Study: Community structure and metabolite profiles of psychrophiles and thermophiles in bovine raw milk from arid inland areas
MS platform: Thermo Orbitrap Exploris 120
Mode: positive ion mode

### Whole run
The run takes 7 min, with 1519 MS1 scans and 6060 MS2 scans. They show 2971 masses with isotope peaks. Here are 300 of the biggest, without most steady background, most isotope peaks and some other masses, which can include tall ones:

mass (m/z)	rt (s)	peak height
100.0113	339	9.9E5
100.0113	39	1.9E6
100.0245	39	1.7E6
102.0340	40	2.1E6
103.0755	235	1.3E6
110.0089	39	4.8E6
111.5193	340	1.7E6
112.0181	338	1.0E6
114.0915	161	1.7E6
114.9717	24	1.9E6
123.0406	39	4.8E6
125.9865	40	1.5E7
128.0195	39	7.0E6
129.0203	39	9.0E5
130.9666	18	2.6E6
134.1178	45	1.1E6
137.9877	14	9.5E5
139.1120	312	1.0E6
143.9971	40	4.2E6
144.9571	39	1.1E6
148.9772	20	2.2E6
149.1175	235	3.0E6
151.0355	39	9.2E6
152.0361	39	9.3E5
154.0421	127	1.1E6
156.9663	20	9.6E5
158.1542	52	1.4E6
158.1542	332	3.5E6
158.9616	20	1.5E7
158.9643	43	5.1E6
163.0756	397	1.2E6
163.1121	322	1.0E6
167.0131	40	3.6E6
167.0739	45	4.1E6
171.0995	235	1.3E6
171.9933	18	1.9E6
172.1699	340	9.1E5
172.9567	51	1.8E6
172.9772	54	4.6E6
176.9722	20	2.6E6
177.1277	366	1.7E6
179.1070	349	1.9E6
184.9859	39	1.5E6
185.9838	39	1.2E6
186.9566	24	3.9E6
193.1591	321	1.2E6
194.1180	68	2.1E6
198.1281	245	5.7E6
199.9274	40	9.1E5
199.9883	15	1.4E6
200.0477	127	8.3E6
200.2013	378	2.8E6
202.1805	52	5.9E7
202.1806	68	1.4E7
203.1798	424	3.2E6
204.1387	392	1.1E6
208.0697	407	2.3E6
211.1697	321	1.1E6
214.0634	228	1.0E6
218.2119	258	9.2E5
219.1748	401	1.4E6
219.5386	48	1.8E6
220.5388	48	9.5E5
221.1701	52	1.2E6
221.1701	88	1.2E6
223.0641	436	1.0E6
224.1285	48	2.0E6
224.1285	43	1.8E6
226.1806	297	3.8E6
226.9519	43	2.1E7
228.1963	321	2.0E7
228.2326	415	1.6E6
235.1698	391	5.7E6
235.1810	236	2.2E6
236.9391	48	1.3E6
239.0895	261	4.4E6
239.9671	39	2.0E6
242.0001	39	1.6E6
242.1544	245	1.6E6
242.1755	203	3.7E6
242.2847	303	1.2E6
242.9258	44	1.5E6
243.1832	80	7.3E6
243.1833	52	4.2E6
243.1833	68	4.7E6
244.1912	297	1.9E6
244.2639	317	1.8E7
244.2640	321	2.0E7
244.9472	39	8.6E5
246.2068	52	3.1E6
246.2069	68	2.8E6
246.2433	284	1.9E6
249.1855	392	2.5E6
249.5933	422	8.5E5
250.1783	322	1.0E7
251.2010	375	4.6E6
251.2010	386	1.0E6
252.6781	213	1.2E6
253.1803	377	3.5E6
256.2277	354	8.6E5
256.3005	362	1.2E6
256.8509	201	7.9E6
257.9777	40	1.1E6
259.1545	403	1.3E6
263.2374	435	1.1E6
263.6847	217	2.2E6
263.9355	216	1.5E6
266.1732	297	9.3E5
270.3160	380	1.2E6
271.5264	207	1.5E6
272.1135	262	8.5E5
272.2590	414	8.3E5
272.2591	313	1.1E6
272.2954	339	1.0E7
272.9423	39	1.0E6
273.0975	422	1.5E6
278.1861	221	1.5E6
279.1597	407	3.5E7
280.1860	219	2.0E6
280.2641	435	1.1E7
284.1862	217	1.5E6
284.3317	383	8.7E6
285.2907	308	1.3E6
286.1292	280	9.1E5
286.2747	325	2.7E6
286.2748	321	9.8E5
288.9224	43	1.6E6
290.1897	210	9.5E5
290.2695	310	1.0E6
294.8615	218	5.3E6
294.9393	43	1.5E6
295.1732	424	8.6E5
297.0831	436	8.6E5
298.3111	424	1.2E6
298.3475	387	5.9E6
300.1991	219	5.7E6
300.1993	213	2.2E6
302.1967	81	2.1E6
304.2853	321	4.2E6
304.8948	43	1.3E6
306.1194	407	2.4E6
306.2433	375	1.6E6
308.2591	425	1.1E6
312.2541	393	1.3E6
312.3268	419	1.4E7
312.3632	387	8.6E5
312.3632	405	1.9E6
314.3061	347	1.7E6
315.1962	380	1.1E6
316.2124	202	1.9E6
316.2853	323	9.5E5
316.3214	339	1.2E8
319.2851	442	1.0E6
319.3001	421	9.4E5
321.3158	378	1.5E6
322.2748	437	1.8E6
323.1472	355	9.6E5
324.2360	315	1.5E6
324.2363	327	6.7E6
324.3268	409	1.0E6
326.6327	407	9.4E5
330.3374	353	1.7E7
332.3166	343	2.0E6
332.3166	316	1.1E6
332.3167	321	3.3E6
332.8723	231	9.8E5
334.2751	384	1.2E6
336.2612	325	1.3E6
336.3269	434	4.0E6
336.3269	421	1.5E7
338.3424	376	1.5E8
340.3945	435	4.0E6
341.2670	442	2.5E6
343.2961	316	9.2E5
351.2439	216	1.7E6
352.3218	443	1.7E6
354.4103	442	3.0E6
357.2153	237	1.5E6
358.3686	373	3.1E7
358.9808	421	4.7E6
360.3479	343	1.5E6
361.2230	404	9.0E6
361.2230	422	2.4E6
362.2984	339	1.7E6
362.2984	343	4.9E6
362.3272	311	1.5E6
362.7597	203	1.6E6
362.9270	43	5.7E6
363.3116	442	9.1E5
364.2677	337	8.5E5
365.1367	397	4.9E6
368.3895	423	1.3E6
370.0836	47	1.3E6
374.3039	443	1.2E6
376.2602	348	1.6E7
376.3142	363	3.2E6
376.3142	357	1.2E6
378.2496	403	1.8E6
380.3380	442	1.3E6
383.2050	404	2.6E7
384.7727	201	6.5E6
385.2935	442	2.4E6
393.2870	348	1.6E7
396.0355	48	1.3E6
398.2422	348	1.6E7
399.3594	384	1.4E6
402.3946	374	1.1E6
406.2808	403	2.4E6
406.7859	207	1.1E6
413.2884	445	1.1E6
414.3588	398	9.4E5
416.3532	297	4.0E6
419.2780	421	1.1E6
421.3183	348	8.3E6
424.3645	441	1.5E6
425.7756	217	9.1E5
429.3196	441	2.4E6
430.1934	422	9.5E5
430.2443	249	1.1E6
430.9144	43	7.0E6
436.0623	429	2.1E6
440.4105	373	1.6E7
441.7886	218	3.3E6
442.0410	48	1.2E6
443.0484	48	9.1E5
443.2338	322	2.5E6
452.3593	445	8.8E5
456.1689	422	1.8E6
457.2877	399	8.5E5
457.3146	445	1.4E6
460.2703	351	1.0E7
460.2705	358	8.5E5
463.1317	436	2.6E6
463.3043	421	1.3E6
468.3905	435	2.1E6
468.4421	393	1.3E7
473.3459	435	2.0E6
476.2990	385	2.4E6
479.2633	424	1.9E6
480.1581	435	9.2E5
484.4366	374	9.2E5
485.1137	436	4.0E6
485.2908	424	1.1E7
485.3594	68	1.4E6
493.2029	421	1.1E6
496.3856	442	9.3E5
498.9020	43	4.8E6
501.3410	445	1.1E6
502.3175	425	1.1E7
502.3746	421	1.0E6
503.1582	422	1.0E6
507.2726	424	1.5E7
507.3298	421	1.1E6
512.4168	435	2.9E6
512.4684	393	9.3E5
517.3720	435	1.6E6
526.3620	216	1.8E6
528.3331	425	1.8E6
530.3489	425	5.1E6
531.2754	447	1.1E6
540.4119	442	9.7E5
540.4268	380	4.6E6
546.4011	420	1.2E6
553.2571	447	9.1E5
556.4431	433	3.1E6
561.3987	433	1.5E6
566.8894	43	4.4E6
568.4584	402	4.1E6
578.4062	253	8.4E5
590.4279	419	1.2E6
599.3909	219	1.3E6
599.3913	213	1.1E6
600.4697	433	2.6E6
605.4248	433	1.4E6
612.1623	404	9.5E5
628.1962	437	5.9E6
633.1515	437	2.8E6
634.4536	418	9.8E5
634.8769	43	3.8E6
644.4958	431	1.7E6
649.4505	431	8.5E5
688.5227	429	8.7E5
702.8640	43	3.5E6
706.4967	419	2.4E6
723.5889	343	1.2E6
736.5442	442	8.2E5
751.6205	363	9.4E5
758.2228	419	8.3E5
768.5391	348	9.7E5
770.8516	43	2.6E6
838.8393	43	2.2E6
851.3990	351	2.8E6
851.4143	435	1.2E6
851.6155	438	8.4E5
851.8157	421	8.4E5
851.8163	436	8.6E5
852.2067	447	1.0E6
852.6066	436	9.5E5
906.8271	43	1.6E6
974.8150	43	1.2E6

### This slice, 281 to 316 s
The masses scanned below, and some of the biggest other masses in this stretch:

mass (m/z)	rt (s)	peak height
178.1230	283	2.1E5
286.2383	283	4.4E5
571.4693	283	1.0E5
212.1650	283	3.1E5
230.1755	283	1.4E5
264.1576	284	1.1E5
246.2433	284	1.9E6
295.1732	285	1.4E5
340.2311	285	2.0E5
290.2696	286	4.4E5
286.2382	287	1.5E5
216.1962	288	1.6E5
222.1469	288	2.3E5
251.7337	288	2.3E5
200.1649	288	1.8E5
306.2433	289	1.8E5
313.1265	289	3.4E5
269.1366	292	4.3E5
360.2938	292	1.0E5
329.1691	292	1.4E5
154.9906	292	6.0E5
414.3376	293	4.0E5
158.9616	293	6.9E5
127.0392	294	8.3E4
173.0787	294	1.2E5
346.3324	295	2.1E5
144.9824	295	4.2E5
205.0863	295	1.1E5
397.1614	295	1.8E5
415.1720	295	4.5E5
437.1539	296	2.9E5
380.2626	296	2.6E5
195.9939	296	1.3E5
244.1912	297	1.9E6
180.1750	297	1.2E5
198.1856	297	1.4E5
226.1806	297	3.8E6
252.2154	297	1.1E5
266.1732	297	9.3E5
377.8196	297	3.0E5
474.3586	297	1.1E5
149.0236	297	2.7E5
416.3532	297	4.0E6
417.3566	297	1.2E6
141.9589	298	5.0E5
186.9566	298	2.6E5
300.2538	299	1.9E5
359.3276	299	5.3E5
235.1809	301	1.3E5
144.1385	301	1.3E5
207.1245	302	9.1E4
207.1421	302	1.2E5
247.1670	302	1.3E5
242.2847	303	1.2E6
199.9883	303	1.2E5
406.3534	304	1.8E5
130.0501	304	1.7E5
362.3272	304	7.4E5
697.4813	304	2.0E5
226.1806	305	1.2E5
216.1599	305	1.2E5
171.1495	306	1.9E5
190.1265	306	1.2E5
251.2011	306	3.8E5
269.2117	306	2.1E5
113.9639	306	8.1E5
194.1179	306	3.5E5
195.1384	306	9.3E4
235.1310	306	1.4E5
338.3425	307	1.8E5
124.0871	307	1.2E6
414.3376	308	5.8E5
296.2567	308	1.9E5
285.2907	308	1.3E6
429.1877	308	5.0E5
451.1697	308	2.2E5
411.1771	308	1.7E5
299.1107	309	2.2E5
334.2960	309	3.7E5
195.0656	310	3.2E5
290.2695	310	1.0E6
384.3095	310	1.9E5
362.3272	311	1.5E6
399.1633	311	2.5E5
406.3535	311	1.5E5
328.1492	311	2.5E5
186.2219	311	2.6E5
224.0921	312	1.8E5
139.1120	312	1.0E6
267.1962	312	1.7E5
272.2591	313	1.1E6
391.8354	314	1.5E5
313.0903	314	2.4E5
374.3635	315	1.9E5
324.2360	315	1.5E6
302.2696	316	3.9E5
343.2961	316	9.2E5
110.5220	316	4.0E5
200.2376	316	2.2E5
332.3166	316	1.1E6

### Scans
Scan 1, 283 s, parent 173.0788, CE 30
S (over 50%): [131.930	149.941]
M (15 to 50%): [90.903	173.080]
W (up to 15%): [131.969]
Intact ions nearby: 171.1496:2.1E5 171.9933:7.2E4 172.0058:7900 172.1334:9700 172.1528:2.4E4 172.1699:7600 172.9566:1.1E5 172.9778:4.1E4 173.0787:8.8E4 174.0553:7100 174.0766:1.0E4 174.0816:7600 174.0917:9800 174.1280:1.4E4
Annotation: Reads as inorganic or metal-containing ion. A better scan would help confirm this. The spectrum may be mixed.

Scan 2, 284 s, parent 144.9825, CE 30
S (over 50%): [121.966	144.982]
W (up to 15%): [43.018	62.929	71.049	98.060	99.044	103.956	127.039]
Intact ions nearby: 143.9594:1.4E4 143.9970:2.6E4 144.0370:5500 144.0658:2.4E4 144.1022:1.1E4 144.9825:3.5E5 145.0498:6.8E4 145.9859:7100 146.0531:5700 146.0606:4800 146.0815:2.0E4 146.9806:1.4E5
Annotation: Reads as inorganic or metal-containing ion. A better scan would help confirm this.

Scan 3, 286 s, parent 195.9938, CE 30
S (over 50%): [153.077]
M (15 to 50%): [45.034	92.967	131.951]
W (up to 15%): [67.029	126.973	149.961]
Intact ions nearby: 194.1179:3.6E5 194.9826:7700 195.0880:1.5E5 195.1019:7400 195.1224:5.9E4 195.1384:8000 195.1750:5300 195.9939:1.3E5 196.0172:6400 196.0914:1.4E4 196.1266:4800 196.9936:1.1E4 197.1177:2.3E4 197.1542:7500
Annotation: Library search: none. No formula scored well.

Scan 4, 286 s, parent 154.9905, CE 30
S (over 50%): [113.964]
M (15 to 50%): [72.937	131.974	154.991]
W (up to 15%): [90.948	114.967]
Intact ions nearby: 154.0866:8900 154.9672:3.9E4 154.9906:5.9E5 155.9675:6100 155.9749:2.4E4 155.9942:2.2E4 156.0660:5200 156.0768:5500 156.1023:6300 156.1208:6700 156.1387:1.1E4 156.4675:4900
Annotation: Reads as inorganic or metal-containing ion.

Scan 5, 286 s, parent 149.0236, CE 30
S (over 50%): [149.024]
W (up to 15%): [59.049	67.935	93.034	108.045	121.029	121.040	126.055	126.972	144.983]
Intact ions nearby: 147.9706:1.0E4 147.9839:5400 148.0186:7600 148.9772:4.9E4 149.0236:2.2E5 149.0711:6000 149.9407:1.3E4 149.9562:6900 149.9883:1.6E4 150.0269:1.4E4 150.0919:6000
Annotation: Ion formula C8H5O3+; adduct and structure open. Possibly formed in the source.

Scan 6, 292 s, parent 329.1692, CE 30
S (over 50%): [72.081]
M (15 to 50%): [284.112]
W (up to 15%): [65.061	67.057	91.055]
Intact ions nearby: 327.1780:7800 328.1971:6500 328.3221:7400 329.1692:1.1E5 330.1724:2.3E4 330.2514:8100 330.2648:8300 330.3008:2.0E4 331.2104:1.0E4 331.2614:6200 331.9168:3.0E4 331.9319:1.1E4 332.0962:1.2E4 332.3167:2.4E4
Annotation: C19H25N2OS+; most likely C19H24N2OS as [M+H]+. No structure assigned.
Assigned peaks:
  72.081 C4H10N+
  91.055 C7H7+

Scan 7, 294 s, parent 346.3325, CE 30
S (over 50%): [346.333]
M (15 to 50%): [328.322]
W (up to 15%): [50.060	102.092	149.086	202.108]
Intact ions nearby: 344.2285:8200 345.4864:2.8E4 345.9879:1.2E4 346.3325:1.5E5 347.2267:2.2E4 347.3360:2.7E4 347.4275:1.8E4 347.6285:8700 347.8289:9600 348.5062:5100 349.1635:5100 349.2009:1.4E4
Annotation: Ion formula C20H44NO3+; adduct and structure open.
Assigned peaks:
  102.092 C5H12NO+
  328.322 C20H42NO2+ (H2O lost)
  346.333 precursor

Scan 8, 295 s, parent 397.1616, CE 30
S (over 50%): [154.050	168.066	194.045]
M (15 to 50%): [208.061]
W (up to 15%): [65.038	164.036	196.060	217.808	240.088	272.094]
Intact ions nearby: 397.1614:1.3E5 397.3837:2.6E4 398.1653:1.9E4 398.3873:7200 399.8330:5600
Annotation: Ion formula C18H25N2O8+; adduct and structure open.
Assigned peaks:
  65.038 C5H5+
  154.050 C7H8NO3+
  168.066 C8H10NO3+
  194.045 C9H8NO4+
  196.060 C9H10NO4+
  208.061 C10H10NO4+

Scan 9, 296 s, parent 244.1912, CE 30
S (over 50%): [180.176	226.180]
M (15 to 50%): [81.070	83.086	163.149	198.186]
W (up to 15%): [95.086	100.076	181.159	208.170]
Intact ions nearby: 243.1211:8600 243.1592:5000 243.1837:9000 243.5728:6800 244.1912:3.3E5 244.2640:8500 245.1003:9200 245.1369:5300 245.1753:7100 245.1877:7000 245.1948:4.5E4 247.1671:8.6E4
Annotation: C13H26NO3+; most likely C13H25NO3 as [M+H]+. No structure assigned. Likely class: Fatty Acyls.
Assigned peaks:
  81.070 C6H9+
  83.086 C6H11+
  95.086 C7H11+
  100.076 C5H10NO+
  163.149 C12H19+
  180.176 C12H22N+ (CH2O2 + H2O lost)
  181.159 C12H21O+ (CH5NO2 lost)
  198.186 C12H24NO+ (CH2O2 lost)
  208.170 C13H22NO+ (2 H2O lost)
  226.180 C13H24NO2+ (H2O lost)
Candidates for C13H25NO3 [M+H]+, with the chance of each:
  0.21 13-amino-13-oxotridecanoic acid, NC(=O)CCCCCCCCCCCC(=O)O (in silico)
  0.79 none of these

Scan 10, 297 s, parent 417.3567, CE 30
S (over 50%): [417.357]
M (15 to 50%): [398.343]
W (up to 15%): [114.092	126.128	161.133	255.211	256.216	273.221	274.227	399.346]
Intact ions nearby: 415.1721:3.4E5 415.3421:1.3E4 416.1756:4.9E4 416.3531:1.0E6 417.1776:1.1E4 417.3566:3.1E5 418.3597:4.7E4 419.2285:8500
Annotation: [M+H]+ of C27H45NO2, probably Tomatidine, CC1CCC2(NC1)OC1CC3C4CCC5CC(O)CCC5(C)C4CCC3(C)C1C2C. What was isolated is the M+1 isotope of that ion.

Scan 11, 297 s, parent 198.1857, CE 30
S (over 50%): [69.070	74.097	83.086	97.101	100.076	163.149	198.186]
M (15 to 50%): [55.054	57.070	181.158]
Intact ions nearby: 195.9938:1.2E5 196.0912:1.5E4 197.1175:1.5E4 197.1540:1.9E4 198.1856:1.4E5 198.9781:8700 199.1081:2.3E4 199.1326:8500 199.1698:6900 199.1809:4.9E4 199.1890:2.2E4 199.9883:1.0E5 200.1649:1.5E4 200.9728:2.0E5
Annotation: Comes out with scan 9, which has this ion among its fragments, so it may be a piece broken off in the ion source. Going by this scan only: Ion formula C12H24NO+; adduct and structure open.
Assigned peaks:
  55.054 C4H7+
  57.070 C4H9+
  69.070 C5H9+
  74.097 C4H12N+
  83.086 C6H11+
  97.101 C7H13+
  100.076 C5H10NO+ (C7H14 lost)
  163.149 C12H19+ (H2O + NH3 lost)
  181.158 C12H21O+ (NH3 lost)
  198.186 precursor

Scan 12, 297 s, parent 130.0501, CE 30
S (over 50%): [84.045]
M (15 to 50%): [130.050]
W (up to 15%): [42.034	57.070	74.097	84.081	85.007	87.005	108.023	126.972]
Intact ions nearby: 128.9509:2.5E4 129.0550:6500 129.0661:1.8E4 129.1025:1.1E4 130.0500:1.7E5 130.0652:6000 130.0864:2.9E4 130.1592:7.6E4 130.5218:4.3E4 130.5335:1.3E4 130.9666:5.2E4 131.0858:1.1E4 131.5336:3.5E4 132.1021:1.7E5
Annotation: [M+H]+ of C5H7NO3, probably Pyroglutamic acid, O=C1CCC(C(=O)O)N1. Likely class: Carboxylic acids and derivatives.
Assigned peaks:
  42.034 C2H4N+ (C3H4O3 lost)
  84.045 C4H6NO+ (CH2O2 lost)
  130.050 precursor
Candidates for C5H7NO3 [M+H]+, with the chance of each:
  0.72 Pyroglutamic acid, O=C1CCC(C(=O)O)N1
  0.28 none of these

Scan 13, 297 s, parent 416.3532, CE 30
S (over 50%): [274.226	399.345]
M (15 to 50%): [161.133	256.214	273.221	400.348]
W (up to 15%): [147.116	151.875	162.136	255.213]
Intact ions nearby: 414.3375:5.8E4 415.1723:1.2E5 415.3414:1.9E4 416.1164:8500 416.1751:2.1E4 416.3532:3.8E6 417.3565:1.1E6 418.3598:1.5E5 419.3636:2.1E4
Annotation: [M+H]+ of C27H45NO2, probably Tomatidine, CC1CCC2(NC1)OC1CC3C4CCC5CC(O)CCC5(C)C4CCC3(C)C1C2C. Much of the strong signal is not assigned to this ion.

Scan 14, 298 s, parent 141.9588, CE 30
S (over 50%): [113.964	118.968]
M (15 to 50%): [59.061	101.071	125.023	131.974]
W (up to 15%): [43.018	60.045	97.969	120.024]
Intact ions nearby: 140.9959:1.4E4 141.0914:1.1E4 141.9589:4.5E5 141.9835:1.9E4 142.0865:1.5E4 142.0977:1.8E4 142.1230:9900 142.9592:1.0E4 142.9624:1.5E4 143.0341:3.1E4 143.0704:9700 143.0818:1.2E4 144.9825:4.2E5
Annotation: Reads as inorganic or metal-containing ion.

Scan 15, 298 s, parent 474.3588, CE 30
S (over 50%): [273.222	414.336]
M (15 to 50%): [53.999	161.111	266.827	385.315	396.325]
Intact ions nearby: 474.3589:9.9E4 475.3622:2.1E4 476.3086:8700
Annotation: Ion formula probably C29H48NO4+.
Assigned peaks:
  273.222 C19H29O+
  414.336 C27H44NO2+ (C2H4O2 lost)

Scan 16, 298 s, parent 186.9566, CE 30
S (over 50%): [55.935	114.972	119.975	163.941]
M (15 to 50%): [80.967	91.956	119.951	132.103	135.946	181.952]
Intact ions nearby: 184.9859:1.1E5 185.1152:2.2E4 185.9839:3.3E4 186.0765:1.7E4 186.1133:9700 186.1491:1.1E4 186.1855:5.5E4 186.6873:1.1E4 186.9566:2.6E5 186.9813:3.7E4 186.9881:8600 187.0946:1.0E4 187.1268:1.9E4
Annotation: Reads as inorganic or metal-containing ion.

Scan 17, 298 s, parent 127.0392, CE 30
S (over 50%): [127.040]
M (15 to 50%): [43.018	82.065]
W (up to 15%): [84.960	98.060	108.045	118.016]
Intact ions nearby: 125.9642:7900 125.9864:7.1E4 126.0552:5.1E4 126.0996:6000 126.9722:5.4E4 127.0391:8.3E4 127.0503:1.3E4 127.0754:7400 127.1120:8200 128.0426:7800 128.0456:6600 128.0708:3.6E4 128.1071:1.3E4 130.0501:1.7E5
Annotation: Ion formula C6H7O3+; adduct and structure open.

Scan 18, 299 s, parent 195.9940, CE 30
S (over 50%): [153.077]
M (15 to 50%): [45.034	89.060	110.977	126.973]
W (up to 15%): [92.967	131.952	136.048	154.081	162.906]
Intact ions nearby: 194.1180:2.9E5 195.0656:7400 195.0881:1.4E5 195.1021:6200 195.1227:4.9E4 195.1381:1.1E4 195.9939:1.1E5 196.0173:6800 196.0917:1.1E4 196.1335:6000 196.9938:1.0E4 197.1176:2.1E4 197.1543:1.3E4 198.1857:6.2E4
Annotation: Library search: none. No formula scored well.

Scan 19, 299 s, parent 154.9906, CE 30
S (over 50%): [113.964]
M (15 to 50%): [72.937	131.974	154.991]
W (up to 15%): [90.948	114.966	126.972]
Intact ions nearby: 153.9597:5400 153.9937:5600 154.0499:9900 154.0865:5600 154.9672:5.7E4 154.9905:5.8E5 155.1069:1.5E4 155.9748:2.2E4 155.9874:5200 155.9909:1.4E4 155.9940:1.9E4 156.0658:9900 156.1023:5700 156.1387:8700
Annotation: Reads as inorganic or metal-containing ion.

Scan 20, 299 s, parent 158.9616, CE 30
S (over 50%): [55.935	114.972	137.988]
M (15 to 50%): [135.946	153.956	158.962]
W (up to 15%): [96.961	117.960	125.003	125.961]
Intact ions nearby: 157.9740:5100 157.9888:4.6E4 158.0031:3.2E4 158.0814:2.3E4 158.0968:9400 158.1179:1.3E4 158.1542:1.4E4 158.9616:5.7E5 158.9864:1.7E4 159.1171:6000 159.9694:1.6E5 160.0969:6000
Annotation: Reads as salt cluster ion.

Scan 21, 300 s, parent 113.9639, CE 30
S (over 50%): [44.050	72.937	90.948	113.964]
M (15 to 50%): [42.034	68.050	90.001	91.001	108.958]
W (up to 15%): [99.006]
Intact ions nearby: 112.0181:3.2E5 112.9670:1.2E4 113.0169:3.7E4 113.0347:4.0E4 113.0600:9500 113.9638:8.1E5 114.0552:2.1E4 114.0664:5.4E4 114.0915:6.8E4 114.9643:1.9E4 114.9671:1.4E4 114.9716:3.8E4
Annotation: Probably not a sample metabolite as such: iron adduct ion, FeC2H4NO+.

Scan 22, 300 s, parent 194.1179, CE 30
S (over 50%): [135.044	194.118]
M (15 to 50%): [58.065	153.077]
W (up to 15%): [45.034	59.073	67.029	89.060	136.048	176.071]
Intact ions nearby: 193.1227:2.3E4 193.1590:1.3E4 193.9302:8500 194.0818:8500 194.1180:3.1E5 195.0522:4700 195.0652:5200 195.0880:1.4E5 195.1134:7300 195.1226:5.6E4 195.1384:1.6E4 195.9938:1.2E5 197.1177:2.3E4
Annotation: C11H16NO2+; most likely C11H15NO2 as [M+H]+. No structure assigned.
Assigned peaks:
  45.034 C2H5O+
  58.065 C3H8N+
  135.044 C8H7O2+ (C3H9N lost)
  194.118 precursor
Candidates for C11H15NO2 [M+H]+, with the chance of each:
  0.12 1,3-Benzodioxolylbutanamine, CCC(N)Cc1ccc2c(c1)OCO2
  0.88 none of these

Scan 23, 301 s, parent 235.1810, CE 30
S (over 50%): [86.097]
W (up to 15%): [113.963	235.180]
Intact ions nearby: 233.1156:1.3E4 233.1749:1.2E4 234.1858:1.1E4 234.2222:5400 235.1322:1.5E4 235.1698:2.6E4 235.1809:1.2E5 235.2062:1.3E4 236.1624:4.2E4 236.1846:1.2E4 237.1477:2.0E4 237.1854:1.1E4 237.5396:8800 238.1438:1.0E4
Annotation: C14H23N2O+; most likely C14H22N2O as [M+H]+. No structure assigned. A better scan would help confirm this.
Assigned peaks:
  86.097 C5H12N+
  235.180 precursor

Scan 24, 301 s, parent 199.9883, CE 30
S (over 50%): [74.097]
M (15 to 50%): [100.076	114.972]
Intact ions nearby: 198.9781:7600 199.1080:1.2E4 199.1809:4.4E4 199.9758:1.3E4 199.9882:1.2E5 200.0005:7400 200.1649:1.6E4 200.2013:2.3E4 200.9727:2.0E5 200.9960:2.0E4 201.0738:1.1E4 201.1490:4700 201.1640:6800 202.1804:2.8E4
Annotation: Probably not a sample metabolite as such: iron adduct ion, FeC5H8N2O3+. A better scan would help confirm this.

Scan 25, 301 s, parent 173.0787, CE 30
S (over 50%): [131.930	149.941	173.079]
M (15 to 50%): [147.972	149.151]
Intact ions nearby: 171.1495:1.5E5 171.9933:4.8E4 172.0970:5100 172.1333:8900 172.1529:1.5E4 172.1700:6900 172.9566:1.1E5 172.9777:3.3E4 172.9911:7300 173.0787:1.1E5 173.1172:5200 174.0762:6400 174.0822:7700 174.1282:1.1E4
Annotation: Reads as inorganic or metal-containing ion. A better scan would help confirm this. The spectrum may be mixed.

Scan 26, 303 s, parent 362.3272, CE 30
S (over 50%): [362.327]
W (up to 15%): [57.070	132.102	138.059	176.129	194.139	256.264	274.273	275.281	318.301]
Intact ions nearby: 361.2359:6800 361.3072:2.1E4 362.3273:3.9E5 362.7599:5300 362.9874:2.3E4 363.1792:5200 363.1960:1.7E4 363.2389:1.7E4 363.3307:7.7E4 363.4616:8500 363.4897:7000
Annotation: Ion formula C20H44NO4+; adduct and structure open.
Assigned peaks:
  57.070 C4H9+
  132.102 C6H14NO2+
  176.129 C8H18NO3+
  194.139 C8H20NO4+
  256.264 C16H34NO+
  318.301 C18H40NO3+ (C2H4O lost)
  362.327 precursor

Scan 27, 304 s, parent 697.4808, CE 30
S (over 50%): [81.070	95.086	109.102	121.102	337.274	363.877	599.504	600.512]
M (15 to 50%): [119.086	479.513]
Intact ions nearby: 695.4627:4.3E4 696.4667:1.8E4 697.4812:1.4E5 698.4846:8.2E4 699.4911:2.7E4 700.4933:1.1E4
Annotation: C39H70O8P+; most likely C39H69O8P as [M+H]+. No structure assigned.
Assigned peaks:
  81.070 C6H9+
  95.086 C7H11+
  109.102 C8H13+
  119.086 C9H11+
  121.102 C9H13+
  337.274 C21H37O3+
  599.504 C39H67O4+ (H3PO4 lost)
  600.512 C39H68O4+•

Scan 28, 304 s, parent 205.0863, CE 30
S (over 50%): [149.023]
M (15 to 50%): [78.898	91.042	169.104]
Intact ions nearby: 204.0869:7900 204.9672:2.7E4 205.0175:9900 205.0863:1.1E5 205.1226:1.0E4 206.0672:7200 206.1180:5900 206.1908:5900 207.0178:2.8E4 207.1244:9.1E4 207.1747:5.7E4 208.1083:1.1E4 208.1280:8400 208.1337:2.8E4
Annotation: Ion formula C12H13O3+; adduct and structure open.
Assigned peaks:
  149.023 C8H5O3+ (C4H8 lost)
Candidates for C12H14O4 [M+H-H2O]+, with the chance of each:
  0.12 Monobutyl phthalate, CCCCOC(=O)c1ccccc1C(=O)O
  0.88 none of these

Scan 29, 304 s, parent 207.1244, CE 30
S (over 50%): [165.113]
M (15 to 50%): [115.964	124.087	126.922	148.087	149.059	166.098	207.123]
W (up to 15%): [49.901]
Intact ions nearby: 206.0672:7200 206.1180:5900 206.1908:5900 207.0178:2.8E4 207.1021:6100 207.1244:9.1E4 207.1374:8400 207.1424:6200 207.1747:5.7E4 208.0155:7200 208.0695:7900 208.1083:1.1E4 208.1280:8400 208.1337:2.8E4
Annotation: Ion formula C10H15N4O+; adduct and structure open.
Assigned peaks:
  124.087 C6H10N3+ (C4H5NO lost)
  148.087 C8H10N3+ (C2H5NO lost)
  149.059 C7H7N3O+•
  165.113 C8H13N4+ (C2H2O lost)
  166.098 C8H12N3O+ (C2H3N lost)
  207.123 precursor

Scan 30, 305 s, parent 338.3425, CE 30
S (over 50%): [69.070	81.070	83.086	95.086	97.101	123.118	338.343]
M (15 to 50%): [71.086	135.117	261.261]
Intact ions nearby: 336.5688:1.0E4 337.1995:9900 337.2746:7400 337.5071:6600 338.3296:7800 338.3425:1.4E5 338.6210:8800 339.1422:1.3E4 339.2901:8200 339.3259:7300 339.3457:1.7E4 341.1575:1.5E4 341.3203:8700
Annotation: Ion formula C22H44NO+; adduct and structure open.
Assigned peaks:
  69.070 C5H9+
  71.086 C5H11+
  81.070 C6H9+
  83.086 C6H11+
  95.086 C7H11+
  97.101 C7H13+
  123.118 C9H15+
  135.117 C10H15+
  338.343 precursor

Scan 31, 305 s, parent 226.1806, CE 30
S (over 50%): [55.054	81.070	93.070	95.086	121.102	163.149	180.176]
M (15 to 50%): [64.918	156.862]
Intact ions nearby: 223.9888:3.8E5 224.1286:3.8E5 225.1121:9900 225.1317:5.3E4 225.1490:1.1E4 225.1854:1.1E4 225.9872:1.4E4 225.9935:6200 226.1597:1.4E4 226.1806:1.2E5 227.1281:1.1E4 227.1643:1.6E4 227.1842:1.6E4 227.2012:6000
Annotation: Ion formula C13H24NO2+; adduct and structure open.
Assigned peaks:
  55.054 C4H7+
  81.070 C6H9+
  93.070 C7H9+
  95.086 C7H11+
  121.102 C9H13+
  163.149 C12H19+ (CH5NO2 lost)
  180.176 C12H22N+ (CH2O2 lost)
Candidates for C13H23NO2 [M+H]+, with the chance of each:
  0.06 C#CCCCCCCCCCC(N)C(=O)O (in silico)
  0.05 1-amino-4-cyclohexylcyclohexane-1-carboxylic acid, NC1(C(=O)O)CCC(C2CCCCC2)CC1
  0.89 none of these

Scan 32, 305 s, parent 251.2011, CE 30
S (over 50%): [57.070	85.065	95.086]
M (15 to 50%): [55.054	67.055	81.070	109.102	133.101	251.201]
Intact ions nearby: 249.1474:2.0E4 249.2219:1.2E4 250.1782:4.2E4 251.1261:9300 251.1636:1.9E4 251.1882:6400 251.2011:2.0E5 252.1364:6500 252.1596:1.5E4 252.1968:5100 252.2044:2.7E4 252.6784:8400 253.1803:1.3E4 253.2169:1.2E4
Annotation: Ion formula C16H27O2+; adduct and structure open.
Assigned peaks:
  55.054 C4H7+
  57.070 C4H9+
  67.055 C5H7+
  81.070 C6H9+
  85.065 C5H9O+
  95.086 C7H11+
  109.102 C8H13+
  133.101 C10H13+
  251.201 precursor

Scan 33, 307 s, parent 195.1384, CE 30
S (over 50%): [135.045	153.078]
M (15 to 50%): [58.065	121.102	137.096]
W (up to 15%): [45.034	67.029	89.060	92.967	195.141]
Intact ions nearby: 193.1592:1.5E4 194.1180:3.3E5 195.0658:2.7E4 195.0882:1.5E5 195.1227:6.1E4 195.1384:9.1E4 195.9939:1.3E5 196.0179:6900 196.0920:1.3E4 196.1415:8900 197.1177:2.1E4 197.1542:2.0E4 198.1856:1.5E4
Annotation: C12H19O2+; most likely C12H18O2 as [M+H]+. No structure assigned. Much of the strong signal is not assigned to this ion. The spectrum may be mixed.

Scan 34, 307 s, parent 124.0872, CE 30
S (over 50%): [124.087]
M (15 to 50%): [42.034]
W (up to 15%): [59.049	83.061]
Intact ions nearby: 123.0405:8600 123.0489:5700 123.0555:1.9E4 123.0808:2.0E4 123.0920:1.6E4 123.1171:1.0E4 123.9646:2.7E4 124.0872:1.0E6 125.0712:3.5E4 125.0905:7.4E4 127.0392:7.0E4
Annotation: C6H10N3+; most likely C6H9N3 as [M+H]+. No structure assigned.
Assigned peaks:
  42.034 C2H4N+ (C4H6N2 lost)
  83.061 C4H7N2+ (C2H3N lost)
  124.087 precursor
Candidates for C6H9N3 [M+H]+, with the chance of each:
  0.26 2,4,6-trimethyl-1,3,5-triazine, Cc1nc(C)nc(C)n1
  0.10 3,3'-Iminobispropanenitrile, N#CCCNCCC#N
  0.03 2,5-dimethylpyrimidin-4-amine, Cc1ncc(C)c(N)n1
  0.61 none of these

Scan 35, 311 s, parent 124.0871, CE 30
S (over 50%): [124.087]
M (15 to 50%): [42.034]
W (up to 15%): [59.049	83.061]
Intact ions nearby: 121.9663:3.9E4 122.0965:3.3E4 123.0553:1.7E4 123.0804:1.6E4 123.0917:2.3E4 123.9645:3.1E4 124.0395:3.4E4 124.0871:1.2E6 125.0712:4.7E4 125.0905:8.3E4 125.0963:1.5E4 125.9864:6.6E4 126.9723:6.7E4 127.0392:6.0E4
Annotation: C6H10N3+; most likely C6H9N3 as [M+H]+. No structure assigned.
Assigned peaks:
  42.034 C2H4N+ (C4H6N2 lost)
  83.061 C4H7N2+ (C2H3N lost)
  124.087 precursor
Candidates for C6H9N3 [M+H]+, with the chance of each:
  0.43 2,4,6-trimethyl-1,3,5-triazine, Cc1nc(C)nc(C)n1
  0.10 3,3'-Iminobispropanenitrile, N#CCCNCCC#N
  0.03 2,5-dimethylpyrimidin-4-amine, Cc1ncc(C)c(N)n1
  0.44 none of these

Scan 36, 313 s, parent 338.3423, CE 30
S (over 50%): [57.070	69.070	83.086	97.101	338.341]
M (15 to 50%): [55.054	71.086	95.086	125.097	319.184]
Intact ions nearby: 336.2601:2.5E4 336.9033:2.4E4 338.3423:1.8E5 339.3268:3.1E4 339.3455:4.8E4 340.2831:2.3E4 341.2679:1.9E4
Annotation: Ion formula C22H44NO+; adduct and structure open.
Assigned peaks:
  55.054 C4H7+
  57.070 C4H9+
  69.070 C5H9+
  71.086 C5H11+
  83.086 C6H11+
  95.086 C7H11+
  97.101 C7H13+
  125.097 C8H13O+
  338.341 precursor

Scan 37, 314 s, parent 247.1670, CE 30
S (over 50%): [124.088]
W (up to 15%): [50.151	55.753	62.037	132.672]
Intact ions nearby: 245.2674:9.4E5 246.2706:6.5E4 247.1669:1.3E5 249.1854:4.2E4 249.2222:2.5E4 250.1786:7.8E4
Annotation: Ion formula probably C12H19N6+. Another ion of the same compound would help confirm this.
Assigned peaks:
  124.088 C6H10N3+

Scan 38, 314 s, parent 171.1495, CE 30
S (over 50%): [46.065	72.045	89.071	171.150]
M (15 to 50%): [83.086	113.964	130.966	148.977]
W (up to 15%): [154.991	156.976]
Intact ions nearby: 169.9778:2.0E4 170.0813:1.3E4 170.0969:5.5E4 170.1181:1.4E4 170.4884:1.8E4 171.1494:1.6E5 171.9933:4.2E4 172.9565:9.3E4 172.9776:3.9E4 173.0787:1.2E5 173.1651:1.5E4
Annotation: [M+H]+ of C9H18N2O, probably 3-Cyclohexyl-1,1-dimethylurea, CN(C)C(=O)NC1CCCCC1. Likely class: Organic carbonic acids and derivatives.
Assigned peaks:
  46.065 C2H8N+
  72.045 C3H6NO+ (C6H13N lost)
  83.086 C6H11+ (C3H8N2O lost)
  89.071 C3H9N2O+ (C6H10 lost)
  171.150 precursor
Candidates for C9H18N2O [M+H]+, with the chance of each:
  0.87 3-Cyclohexyl-1,1-dimethylurea, CN(C)C(=O)NC1CCCCC1
  0.13 none of these

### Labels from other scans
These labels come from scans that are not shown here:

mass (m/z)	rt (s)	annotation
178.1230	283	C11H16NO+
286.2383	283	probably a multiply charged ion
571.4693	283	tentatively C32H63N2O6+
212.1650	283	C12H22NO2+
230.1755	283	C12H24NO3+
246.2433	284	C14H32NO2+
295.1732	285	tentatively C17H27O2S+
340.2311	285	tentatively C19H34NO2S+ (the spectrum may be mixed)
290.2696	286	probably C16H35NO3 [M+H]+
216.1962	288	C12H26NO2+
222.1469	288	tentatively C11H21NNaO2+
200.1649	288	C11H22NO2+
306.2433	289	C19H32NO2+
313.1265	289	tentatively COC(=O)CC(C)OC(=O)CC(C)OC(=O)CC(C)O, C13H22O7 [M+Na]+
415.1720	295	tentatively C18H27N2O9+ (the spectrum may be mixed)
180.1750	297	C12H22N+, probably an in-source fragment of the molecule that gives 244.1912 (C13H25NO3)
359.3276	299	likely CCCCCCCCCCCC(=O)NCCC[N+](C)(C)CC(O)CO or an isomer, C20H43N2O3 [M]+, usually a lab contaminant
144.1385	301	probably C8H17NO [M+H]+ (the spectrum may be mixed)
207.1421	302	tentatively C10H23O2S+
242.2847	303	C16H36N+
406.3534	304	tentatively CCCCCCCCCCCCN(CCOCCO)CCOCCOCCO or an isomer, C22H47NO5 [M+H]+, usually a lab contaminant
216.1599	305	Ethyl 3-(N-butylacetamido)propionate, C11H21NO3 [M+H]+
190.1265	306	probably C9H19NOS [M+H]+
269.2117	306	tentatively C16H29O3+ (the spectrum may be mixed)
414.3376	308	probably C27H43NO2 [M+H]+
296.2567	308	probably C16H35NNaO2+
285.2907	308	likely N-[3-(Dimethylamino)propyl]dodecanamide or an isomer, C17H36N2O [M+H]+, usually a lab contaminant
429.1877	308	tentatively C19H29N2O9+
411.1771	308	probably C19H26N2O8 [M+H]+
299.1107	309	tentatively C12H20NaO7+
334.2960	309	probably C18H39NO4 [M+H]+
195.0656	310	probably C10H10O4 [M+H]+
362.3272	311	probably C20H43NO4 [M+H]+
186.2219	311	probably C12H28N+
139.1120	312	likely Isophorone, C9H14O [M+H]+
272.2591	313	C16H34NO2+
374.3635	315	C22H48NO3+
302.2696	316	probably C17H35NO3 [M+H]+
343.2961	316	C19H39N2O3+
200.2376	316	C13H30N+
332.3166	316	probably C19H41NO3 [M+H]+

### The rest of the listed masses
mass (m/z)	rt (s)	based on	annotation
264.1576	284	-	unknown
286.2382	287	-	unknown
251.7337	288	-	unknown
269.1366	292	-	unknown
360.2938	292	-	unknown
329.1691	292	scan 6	probably C19H24N2OS [M+H]+
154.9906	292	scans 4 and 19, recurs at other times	probably an inorganic or metal-containing ion (perhaps background, or a peak's tail)
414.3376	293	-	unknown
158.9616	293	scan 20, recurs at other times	probably a salt cluster ion (perhaps background, or a peak's tail)
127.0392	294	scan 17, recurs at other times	probably C6H7O3+ (perhaps background, or a peak's tail)
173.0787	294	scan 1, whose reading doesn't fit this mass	unknown
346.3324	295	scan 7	C20H44NO3+
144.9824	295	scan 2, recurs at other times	probably an inorganic or metal-containing ion (perhaps background, or a peak's tail)
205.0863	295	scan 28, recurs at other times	C12H13O3+ (perhaps background, or a peak's tail)
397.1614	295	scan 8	C18H25N2O8+
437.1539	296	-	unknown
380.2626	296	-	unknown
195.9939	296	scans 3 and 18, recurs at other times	unknown (perhaps background, or a peak's tail)
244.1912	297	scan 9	probably C13H25NO3 [M+H]+
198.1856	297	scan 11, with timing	C12H24NO+, probably an in-source fragment of the molecule that gives 244.1912 (C13H25NO3)
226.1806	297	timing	probably [M+H-H2O]+ of the molecule that gives 244.1912 (C13H25NO3)
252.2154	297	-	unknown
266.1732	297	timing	probably [M+Na]+ of the molecule that gives 244.1912 (C13H25NO3)
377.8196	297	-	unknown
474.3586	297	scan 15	tentatively C29H48NO4+
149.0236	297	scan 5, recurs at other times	probably C8H5O3+ (perhaps background, or a peak's tail)
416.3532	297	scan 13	likely Tomatidine, C27H45NO2 [M+H]+ (the spectrum may be mixed)
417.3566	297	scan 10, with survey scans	probably an isotope peak of 416.3532
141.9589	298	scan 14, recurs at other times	probably an inorganic or metal-containing ion (perhaps background, or a peak's tail)
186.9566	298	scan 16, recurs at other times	probably an inorganic or metal-containing ion (perhaps background, or a peak's tail)
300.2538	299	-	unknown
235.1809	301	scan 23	probably C14H22N2O [M+H]+
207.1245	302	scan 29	C10H15N4O+
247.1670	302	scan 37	tentatively C12H19N6+
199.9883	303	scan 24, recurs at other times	probably an iron adduct ion (perhaps background, or a peak's tail)
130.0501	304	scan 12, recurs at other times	likely Pyroglutamic acid, C5H7NO3 [M+H]+ (perhaps background, or a peak's tail)
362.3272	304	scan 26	C20H44NO4+
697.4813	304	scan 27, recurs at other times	probably C39H69O8P [M+H]+ (perhaps background, or a peak's tail)
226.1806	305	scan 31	C13H24NO2+
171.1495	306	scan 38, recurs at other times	likely 3-Cyclohexyl-1,1-dimethylurea, C9H18N2O [M+H]+ (perhaps background, or a peak's tail)
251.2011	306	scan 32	C16H27O2+
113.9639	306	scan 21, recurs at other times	probably an iron adduct ion (perhaps background, or a peak's tail)
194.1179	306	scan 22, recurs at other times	probably C11H15NO2 [M+H]+ (perhaps background, or a peak's tail)
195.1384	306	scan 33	probably C12H18O2 [M+H]+ (the spectrum may be mixed)
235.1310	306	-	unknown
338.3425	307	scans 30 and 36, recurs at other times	C22H44NO+ (perhaps background, or a peak's tail)
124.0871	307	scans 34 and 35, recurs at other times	probably C6H9N3 [M+H]+ (perhaps background, or a peak's tail)
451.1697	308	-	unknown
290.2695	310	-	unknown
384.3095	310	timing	probably [M+Na]+ of the molecule that gives 362.3272 (C20H43NO4)
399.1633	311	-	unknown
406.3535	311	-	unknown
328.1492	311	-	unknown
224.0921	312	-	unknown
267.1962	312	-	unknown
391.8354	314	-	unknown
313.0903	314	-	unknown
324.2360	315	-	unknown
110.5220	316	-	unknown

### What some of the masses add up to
- At 297 s, 5 masses probably come from one molecule, C13H25NO3: 244.1912 [M+H]+, 266.1732 [M+Na]+, 226.1806 [M+H-H2O]+, 180.1750 fragment and 198.1856 fragment.
- At 311 s, 2 masses probably come from one molecule, C20H43NO4: 362.3272 [M+H]+ and 384.3095 [M+Na]+.